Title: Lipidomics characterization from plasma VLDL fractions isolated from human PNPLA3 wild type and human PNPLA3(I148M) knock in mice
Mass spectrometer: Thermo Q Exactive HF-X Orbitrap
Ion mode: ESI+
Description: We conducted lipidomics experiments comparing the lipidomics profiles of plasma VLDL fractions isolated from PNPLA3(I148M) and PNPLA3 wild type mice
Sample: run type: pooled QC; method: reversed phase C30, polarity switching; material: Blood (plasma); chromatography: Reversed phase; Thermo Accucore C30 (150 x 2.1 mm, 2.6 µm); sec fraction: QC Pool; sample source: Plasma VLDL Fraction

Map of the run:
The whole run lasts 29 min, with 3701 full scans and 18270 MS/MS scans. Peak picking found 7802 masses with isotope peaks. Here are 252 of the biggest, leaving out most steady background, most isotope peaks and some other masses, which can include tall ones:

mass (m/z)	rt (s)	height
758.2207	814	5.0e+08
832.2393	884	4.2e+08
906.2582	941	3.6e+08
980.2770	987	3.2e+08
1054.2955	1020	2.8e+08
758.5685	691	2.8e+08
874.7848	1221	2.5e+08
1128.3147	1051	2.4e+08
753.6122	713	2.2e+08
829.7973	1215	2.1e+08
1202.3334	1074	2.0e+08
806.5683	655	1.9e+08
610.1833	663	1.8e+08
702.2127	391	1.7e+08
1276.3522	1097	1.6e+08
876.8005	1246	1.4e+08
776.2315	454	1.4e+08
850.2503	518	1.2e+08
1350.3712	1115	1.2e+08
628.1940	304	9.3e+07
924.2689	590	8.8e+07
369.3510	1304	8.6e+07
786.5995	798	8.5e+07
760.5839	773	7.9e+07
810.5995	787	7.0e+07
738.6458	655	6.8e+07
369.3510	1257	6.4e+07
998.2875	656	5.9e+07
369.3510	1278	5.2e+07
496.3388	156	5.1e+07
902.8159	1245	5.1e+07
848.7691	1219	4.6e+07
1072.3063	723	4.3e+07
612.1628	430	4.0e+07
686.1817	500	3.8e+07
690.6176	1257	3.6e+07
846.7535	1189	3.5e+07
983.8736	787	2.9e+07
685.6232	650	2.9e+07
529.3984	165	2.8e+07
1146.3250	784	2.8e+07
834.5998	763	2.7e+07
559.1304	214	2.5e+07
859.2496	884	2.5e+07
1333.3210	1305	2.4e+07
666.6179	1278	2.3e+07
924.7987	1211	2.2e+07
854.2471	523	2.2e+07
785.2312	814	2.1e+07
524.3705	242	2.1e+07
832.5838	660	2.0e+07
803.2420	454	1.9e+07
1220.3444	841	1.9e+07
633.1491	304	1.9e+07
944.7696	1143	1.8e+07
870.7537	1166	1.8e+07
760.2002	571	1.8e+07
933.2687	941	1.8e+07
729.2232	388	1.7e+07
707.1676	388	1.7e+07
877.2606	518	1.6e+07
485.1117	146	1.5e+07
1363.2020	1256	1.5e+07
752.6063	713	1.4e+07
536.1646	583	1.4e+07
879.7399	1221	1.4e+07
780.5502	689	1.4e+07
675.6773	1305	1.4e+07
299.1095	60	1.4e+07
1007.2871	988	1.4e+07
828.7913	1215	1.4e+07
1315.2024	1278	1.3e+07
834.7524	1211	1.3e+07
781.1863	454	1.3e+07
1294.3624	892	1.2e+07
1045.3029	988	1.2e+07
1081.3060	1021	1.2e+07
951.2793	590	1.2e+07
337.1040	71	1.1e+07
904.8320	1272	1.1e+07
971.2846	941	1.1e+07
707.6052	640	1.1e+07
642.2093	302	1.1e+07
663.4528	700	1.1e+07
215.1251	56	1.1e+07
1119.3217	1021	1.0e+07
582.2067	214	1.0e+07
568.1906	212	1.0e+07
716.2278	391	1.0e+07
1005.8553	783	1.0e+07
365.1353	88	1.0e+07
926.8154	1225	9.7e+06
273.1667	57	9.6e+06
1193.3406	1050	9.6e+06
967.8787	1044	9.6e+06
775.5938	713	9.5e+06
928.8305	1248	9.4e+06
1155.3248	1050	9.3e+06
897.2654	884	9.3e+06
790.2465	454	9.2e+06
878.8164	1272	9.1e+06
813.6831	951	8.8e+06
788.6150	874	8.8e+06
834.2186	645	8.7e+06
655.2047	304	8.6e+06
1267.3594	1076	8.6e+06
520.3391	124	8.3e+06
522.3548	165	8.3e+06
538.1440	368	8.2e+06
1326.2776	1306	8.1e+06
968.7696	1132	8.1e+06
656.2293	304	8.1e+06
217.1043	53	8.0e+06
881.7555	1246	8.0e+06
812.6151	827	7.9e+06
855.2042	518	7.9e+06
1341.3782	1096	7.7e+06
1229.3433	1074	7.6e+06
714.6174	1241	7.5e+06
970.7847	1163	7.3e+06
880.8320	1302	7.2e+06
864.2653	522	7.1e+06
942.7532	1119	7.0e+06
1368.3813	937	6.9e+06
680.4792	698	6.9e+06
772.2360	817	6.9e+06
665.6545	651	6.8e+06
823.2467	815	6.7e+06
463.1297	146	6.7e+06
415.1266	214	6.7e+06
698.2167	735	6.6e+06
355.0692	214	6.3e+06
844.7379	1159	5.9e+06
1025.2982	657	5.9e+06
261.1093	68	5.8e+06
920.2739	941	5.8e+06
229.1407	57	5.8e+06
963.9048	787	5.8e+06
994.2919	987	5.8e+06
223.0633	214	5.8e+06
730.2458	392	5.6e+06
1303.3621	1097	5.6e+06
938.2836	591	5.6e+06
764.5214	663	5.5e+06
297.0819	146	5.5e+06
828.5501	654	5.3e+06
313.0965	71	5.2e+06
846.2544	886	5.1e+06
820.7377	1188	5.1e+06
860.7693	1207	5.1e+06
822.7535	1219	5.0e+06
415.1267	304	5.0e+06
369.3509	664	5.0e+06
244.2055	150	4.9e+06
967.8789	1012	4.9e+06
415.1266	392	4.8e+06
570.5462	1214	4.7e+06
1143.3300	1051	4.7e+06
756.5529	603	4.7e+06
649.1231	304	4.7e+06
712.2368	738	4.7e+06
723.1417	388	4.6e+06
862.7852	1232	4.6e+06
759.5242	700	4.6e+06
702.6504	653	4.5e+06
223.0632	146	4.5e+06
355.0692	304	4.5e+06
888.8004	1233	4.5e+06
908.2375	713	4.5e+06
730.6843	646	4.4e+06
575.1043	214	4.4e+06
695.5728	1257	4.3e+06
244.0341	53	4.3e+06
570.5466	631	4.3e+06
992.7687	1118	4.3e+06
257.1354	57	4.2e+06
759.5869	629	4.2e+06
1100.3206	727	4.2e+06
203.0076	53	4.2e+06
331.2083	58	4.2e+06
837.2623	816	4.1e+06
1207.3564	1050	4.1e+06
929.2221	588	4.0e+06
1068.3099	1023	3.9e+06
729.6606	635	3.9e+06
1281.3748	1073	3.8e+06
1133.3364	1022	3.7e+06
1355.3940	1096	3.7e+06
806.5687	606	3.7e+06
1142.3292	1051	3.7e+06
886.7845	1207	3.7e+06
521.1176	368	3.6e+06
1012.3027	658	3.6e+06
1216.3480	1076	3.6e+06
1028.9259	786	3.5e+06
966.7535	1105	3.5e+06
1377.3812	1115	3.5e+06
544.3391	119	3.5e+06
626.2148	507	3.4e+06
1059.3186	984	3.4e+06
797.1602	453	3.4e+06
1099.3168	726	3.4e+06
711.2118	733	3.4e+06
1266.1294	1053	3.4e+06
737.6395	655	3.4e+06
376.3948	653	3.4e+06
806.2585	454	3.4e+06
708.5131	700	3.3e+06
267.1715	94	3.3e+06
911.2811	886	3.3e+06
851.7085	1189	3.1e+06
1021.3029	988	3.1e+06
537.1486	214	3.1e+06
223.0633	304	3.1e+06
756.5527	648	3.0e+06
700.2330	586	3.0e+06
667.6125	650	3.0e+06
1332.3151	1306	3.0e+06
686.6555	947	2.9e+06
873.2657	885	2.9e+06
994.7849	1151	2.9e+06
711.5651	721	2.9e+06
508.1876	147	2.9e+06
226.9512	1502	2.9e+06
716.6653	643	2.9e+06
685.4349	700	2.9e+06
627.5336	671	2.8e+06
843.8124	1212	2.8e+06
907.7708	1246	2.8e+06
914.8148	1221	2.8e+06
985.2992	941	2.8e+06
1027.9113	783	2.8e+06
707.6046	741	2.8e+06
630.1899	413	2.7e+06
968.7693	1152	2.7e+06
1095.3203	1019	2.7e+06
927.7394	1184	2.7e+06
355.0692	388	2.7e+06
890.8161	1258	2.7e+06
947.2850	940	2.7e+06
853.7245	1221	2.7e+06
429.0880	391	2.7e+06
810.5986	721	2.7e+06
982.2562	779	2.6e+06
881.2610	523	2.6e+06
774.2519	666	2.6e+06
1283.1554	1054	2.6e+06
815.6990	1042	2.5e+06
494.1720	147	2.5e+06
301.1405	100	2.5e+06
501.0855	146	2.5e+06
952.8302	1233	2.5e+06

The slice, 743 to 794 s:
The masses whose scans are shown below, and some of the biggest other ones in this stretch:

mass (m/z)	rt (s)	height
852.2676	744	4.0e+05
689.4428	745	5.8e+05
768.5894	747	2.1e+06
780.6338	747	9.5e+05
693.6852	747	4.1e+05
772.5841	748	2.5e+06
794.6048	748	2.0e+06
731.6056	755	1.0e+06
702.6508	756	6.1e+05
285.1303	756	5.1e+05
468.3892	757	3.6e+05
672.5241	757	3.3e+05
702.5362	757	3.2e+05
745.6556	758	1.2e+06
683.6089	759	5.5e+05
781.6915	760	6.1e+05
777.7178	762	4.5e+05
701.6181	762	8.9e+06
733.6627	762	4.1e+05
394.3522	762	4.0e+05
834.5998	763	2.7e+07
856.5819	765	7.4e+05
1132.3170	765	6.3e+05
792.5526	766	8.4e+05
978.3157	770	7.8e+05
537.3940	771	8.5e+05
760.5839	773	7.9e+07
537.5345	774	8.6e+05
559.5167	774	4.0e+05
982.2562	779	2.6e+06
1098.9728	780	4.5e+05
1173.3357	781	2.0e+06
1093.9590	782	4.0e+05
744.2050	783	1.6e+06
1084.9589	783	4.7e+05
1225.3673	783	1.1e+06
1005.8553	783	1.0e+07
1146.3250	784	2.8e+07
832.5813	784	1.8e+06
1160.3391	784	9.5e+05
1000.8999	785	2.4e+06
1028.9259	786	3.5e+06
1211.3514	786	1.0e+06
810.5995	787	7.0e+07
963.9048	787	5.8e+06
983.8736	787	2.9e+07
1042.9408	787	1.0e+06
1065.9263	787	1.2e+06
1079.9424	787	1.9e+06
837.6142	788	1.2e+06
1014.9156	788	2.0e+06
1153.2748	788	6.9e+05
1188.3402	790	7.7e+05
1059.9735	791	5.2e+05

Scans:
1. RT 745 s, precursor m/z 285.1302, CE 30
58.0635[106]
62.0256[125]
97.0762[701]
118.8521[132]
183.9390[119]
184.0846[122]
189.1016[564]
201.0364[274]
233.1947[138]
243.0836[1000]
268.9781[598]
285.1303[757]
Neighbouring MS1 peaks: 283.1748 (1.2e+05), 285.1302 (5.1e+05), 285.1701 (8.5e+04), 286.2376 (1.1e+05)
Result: Neutral losses: C3H6 to 243.0836.

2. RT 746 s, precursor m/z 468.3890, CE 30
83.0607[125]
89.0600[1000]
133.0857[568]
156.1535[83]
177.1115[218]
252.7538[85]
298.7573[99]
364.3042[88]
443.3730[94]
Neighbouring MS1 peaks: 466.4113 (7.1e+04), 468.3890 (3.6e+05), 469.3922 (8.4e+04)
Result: Likely formula C24H50O7 ([M+NH4]+, ion C24H54NO7+). Likely class: Organooxygen compounds.
Candidates for C24H50O7 [M+NH4]+, with the chance of each:
31% Hexaethylene glycol monododecyl ether, CCCCCCCCCCCCOCCOCCOCCOCCOCCOCCO
69% other

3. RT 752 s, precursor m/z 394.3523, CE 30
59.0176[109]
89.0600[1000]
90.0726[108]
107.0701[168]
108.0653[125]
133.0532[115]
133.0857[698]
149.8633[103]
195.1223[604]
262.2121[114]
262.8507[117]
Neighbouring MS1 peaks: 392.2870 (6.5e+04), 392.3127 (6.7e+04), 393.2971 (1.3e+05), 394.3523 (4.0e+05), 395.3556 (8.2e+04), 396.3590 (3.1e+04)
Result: Likely formula C21H44O5 ([M+NH4]+, ion C21H48NO5+). Likely class: Organooxygen compounds.
Assigned peaks:
107.0701 = C4H11O3+
195.1223 = C8H19O5+
Candidates for C21H44O5 [M+NH4]+, with the chance of each:
9% 2-[2-[2-(2-tridecoxyethoxy)ethoxy]ethoxy]ethanol, CCCCCCCCCCCCCOCCOCCOCCOCCO
6% 2-[2-[2-(2-tridecan-7-yloxyethoxy)ethoxy]ethoxy]ethanol, CCCCCCC(CCCCCC)OCCOCCOCCOCCO
4% CCCCCCCCCCCC(C)OCCOCCOCCOCCO (in silico)
81% other

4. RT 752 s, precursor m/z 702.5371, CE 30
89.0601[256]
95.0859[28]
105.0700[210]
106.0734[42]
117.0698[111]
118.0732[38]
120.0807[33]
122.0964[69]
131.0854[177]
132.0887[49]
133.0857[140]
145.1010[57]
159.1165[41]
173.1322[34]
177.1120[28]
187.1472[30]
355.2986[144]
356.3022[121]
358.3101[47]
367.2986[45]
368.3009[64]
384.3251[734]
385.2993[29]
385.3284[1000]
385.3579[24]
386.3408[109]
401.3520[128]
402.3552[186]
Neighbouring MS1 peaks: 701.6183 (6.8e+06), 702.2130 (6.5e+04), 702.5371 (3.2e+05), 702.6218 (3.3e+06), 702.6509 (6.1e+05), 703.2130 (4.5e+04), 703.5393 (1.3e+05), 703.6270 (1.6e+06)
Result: Fragments with one fitting formula: 145.1010 C11H13+, 133.0857 C6H13O3+, 131.0854 C10H11+, 122.0964 C8H12N+, 117.0698 C9H9+, 105.0700 C8H9+, 89.0601 C4H9O2+. Often a marker: 89.0601 (polyethylene glycol unit); isomers are possible. The spectrum may be mixed.

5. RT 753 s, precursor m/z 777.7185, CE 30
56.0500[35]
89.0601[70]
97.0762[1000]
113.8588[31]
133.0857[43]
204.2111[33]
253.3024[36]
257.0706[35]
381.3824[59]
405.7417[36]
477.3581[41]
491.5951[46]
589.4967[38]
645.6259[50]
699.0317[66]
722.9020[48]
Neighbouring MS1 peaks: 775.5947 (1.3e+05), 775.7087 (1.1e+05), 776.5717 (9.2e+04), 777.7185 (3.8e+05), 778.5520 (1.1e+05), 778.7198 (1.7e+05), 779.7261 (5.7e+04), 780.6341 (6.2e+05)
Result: Fragments with one fitting formula: 97.0762 C5H9N2+, 89.0601 C4H9O2+.

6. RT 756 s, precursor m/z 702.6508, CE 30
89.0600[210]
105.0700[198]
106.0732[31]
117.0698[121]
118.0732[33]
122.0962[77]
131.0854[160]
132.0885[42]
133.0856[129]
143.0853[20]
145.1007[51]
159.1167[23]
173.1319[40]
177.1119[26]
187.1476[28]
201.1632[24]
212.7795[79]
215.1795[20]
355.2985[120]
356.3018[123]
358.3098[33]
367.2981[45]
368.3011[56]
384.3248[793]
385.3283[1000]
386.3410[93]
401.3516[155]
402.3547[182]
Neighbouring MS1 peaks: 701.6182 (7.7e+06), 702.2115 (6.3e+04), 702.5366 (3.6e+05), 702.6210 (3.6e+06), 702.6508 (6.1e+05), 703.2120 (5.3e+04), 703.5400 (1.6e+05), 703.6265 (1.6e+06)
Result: Fragments with one fitting formula: 133.0856 C6H13O3+, 131.0854 C10H11+, 122.0962 C8H12N+, 117.0698 C9H9+, 105.0700 C8H9+, 89.0600 C4H9O2+. Often a marker: 89.0600 (polyethylene glycol unit); isomers are possible. The spectrum may be mixed.

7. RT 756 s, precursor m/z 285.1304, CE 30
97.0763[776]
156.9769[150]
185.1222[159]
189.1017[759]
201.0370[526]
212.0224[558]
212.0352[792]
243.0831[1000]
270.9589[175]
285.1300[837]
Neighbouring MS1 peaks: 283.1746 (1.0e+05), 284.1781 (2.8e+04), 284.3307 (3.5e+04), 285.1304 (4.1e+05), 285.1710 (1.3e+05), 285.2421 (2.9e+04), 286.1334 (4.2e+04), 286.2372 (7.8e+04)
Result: Neutral losses: C3H6 to 243.0831.

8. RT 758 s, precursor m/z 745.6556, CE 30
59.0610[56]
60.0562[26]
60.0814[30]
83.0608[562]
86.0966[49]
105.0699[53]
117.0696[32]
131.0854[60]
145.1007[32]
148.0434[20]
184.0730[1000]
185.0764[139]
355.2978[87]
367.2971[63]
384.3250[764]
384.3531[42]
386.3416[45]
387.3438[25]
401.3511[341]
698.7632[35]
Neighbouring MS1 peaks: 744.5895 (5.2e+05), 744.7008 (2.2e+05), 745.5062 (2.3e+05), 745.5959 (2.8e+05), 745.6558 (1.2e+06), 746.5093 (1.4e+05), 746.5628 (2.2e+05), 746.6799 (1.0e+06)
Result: Fragments with one fitting formula: 131.0854 C10H11+, 105.0699 C8H9+, 83.0608 C4H7N2+.

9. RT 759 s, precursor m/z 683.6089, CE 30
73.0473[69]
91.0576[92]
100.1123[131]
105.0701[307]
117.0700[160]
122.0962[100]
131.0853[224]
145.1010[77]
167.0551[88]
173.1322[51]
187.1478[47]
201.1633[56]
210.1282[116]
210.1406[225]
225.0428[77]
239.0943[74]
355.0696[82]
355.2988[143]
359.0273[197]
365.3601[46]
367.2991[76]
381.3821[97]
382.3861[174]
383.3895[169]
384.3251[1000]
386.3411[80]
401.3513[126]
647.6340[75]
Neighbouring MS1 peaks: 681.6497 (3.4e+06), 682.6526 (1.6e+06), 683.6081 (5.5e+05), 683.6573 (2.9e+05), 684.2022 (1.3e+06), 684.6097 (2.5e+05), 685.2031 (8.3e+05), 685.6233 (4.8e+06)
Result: Reads as siloxane background ion. A better scan would help confirm this.

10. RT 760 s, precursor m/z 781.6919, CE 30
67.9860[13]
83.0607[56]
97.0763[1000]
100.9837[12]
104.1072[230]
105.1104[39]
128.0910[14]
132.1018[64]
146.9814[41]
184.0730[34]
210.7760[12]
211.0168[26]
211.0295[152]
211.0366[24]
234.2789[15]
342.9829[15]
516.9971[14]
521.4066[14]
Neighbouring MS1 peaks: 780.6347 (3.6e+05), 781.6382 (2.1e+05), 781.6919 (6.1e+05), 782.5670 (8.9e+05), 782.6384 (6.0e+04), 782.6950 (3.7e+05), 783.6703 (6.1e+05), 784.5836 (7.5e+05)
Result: Fragments with one fitting formula: 132.1018 C6H14NO2+, 104.1072 C5H14NO+, 97.0763 C5H9N2+, 83.0607 C4H7N2+. Often a marker: 104.1072 (choline); isomers are possible.

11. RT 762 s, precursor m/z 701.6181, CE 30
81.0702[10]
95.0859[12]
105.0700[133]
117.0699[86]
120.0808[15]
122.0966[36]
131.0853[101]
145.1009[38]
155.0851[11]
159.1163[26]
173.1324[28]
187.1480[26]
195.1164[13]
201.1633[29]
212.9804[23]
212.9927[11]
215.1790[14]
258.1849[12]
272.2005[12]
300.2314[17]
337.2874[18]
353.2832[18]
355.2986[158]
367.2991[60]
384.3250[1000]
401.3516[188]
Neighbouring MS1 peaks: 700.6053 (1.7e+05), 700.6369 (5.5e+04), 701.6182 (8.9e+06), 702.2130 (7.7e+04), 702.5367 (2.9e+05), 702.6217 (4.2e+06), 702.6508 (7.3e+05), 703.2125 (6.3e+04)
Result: Best ion formula, uncertain: C44H81N2O4+. Likely class: Fatty Acyls.
Assigned peaks:
105.0700 = C8H9+
117.0699 = C9H9+
131.0853 = C10H11+
367.2991 = C26H39O+
Candidates for C44H80N2O4 [M+H]+, with the chance of each:
51% CCCCCCC(O)CCCCCCCCCCC(=O)NCc1cccc(CNC(=O)CCCCCCCCCCC(O)CCCCCC)c1
49% other

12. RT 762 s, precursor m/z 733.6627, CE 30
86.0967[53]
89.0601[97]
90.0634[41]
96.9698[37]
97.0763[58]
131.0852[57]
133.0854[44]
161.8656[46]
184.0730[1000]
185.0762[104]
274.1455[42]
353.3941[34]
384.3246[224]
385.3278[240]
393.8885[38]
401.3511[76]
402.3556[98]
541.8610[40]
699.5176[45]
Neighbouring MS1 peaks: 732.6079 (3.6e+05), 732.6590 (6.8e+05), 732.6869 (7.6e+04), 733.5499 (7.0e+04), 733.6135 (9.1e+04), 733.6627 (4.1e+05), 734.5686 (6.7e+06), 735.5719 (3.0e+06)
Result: Fragments with one fitting formula: 131.0852 C10H11+, 97.0763 C5H9N2+, 89.0601 C4H9O2+, 86.0967 C5H12N+.

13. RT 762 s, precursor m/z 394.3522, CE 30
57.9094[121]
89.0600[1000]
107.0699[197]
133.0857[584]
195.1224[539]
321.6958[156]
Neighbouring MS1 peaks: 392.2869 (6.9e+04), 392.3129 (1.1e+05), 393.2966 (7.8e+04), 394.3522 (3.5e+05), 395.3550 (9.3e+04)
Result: Likely formula C21H44O5 ([M+NH4]+, ion C21H48NO5+). Likely class: Organooxygen compounds.
Assigned peaks:
107.0699 = C4H11O3+
195.1224 = C8H19O5+
Candidates for C21H44O5 [M+NH4]+, with the chance of each:
9% 2-[2-[2-(2-tridecoxyethoxy)ethoxy]ethoxy]ethanol, CCCCCCCCCCCCCOCCOCCOCCOCCO
6% 2-[2-[2-(2-tridecan-7-yloxyethoxy)ethoxy]ethoxy]ethanol, CCCCCCC(CCCCCC)OCCOCCOCCOCCO
4% CCCCCCCCCCCC(C)OCCOCCOCCOCCO (in silico)
81% other

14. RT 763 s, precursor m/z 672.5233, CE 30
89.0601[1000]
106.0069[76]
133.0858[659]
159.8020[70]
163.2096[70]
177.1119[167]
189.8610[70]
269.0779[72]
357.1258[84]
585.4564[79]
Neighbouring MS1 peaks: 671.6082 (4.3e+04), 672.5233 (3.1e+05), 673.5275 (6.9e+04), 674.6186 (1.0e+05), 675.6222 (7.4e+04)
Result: Likely formula C34H70O11 ([M+NH4]+, ion C34H74NO11+). Likely class: Organooxygen compounds.
Assigned peaks:
89.0601 = C4H9O2+
133.0858 = C6H13O3+
177.1119 = C8H17O4+
Candidates for C34H70O11 [M+NH4]+, with the chance of each:
28% CCCCCCCCCCCCCCOCCOCCOCCOCCOCCOCCOCCOCCOCCOCCO
5% CCCCCCCCCCCCC(C)OCCOCCOCCOCCOCCOCCOCCOCCOCCOCCO (in silico)
67% other

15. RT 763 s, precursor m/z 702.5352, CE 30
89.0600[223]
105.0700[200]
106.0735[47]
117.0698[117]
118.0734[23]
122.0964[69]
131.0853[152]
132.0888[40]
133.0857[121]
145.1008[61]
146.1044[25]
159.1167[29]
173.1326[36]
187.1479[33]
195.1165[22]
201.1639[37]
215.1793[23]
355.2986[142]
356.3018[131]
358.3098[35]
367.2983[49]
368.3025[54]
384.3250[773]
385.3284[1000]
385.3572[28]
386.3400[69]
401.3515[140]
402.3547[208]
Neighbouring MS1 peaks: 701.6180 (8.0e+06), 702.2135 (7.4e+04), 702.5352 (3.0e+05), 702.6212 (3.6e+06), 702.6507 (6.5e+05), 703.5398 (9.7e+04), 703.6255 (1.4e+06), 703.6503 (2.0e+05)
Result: Best ion formula, uncertain: C35H76NO12+. The call may need more than this one scan. The spectrum may be mixed.

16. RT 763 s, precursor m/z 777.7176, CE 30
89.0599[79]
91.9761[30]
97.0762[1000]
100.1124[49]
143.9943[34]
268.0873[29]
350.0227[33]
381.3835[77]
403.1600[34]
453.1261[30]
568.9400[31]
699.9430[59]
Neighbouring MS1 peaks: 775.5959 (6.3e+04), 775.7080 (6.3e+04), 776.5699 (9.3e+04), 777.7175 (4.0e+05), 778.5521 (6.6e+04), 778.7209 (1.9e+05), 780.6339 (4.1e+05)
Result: Fragments with one fitting formula: 97.0762 C5H9N2+, 89.0599 C4H9O2+.

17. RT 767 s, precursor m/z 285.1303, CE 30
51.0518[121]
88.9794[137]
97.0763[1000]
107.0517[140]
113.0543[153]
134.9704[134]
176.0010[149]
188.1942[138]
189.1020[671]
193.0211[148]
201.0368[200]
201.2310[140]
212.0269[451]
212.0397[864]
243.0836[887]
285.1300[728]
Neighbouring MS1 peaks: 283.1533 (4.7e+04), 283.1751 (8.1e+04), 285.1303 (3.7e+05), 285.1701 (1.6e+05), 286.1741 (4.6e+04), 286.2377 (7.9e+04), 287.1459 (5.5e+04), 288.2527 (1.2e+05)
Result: Neutral losses: C3H6 to 243.0836.

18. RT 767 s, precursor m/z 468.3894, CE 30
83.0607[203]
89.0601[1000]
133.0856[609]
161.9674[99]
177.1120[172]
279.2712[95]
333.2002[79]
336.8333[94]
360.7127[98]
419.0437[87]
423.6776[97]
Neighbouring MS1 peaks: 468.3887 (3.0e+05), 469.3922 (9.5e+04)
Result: [M+NH4]+ of C24H50O7; a weak lead is Hexaethylene glycol monododecyl ether, CCCCCCCCCCCCOCCOCCOCCOCCOCCOCCO or something close to it.
Candidates for C24H50O7 [M+NH4]+, with the chance of each:
27% Hexaethylene glycol monododecyl ether, CCCCCCCCCCCCOCCOCCOCCOCCOCCOCCO
73% other

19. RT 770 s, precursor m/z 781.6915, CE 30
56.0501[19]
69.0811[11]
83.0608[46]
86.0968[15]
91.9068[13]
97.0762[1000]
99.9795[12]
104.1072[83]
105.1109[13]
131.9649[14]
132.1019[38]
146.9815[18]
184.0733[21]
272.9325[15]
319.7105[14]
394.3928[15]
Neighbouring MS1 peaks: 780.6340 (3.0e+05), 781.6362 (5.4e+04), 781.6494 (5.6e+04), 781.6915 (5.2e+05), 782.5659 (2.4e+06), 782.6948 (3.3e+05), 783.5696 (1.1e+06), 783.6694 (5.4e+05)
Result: Fragments with one fitting formula: 104.1072 C5H14NO+, 97.0762 C5H9N2+.

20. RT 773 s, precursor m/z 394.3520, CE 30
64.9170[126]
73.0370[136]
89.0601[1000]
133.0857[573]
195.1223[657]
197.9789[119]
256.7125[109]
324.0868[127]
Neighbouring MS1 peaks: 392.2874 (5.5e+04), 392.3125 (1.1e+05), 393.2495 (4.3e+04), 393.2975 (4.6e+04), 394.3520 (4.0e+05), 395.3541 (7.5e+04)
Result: Likely formula C21H44O5 ([M+NH4]+, ion C21H48NO5+). Likely class: Organooxygen compounds.
Assigned peaks:
195.1223 = C8H19O5+
Candidates for C21H44O5 [M+NH4]+, with the chance of each:
9% 2-[2-[2-(2-tridecoxyethoxy)ethoxy]ethoxy]ethanol, CCCCCCCCCCCCCOCCOCCOCCOCCO
6% 2-[2-[2-(2-tridecan-7-yloxyethoxy)ethoxy]ethoxy]ethanol, CCCCCCC(CCCCCC)OCCOCCOCCOCCO
4% CCCCCCCCCCCC(C)OCCOCCOCCOCCO (in silico)
81% other

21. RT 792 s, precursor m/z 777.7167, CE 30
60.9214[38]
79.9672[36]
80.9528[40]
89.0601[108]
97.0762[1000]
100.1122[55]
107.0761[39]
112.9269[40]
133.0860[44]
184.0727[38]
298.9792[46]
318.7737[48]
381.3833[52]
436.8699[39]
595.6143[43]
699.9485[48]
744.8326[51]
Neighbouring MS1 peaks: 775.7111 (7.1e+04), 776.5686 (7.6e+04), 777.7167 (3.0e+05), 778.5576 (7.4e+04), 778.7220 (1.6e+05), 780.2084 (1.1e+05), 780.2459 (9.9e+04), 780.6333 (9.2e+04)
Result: Fragments with one fitting formula: 100.1122 C6H14N+, 97.0762 C5H9N2+, 89.0601 C4H9O2+.

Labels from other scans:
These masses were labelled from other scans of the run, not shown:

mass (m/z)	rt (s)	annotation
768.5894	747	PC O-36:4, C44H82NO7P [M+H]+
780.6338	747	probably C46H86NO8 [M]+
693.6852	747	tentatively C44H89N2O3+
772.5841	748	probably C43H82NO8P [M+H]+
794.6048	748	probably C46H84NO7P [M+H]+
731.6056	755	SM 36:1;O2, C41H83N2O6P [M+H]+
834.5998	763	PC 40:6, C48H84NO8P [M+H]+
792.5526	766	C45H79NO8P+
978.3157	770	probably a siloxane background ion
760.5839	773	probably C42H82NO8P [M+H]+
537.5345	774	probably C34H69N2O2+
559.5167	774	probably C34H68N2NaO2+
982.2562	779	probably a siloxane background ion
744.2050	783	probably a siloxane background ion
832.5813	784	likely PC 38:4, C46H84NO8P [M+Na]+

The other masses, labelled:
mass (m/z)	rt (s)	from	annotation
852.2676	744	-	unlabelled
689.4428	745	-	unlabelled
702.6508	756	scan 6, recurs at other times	unlabelled (perhaps background, or a peak's tail)
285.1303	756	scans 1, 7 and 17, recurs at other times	unlabelled (perhaps background, or a peak's tail)
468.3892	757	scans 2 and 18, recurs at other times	tentatively Hexaethylene glycol monododecyl ether or an isomer, C24H50O7 [M+NH4]+, usually a lab contaminant (perhaps background, or a peak's tail)
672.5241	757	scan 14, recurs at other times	probably C34H70O11 [M+NH4]+ (perhaps background, or a peak's tail)
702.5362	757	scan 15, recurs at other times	tentatively C35H76NO12+ (the spectrum may be mixed) (perhaps background, or a peak's tail)
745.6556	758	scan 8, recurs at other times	unlabelled (perhaps background, or a peak's tail)
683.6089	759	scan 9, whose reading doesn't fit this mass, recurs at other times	unlabelled (perhaps background, or a peak's tail)
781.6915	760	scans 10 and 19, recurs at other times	unlabelled (perhaps background, or a peak's tail)
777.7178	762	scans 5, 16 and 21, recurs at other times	unlabelled (perhaps background, or a peak's tail)
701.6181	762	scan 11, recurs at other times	tentatively C44H81N2O4+ (perhaps background, or a peak's tail)
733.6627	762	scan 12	unlabelled
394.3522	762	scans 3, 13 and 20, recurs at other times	probably C21H44O5 [M+NH4]+ (perhaps background, or a peak's tail)
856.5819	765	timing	probably [M+Na]+ of the molecule that gives 834.5998 (PC 40:6)
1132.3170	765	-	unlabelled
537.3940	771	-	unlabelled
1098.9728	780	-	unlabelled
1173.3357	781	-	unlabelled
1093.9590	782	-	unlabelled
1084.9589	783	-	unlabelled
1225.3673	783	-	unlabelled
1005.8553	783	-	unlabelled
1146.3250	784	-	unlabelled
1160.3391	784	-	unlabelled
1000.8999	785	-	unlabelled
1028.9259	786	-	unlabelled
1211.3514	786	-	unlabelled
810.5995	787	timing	probably [M+H]+ of the molecule that gives 832.5813 (likely PC 38:4)
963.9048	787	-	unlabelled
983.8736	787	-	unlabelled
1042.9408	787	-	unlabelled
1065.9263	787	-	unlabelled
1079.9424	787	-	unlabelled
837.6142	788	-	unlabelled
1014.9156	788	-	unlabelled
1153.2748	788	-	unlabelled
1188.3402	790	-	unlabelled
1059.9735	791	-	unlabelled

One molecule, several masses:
- At 763 s, 2 masses probably come from one molecule, PC 40:6 (C48H84NO8P): 834.5998 [M+H]+ and 856.5819 [M+Na]+.
- At 784 s, 2 masses probably come from one molecule, likely PC 38:4 (C46H84NO8P): 832.5813 [M+Na]+ and 810.5995 [M+H]+.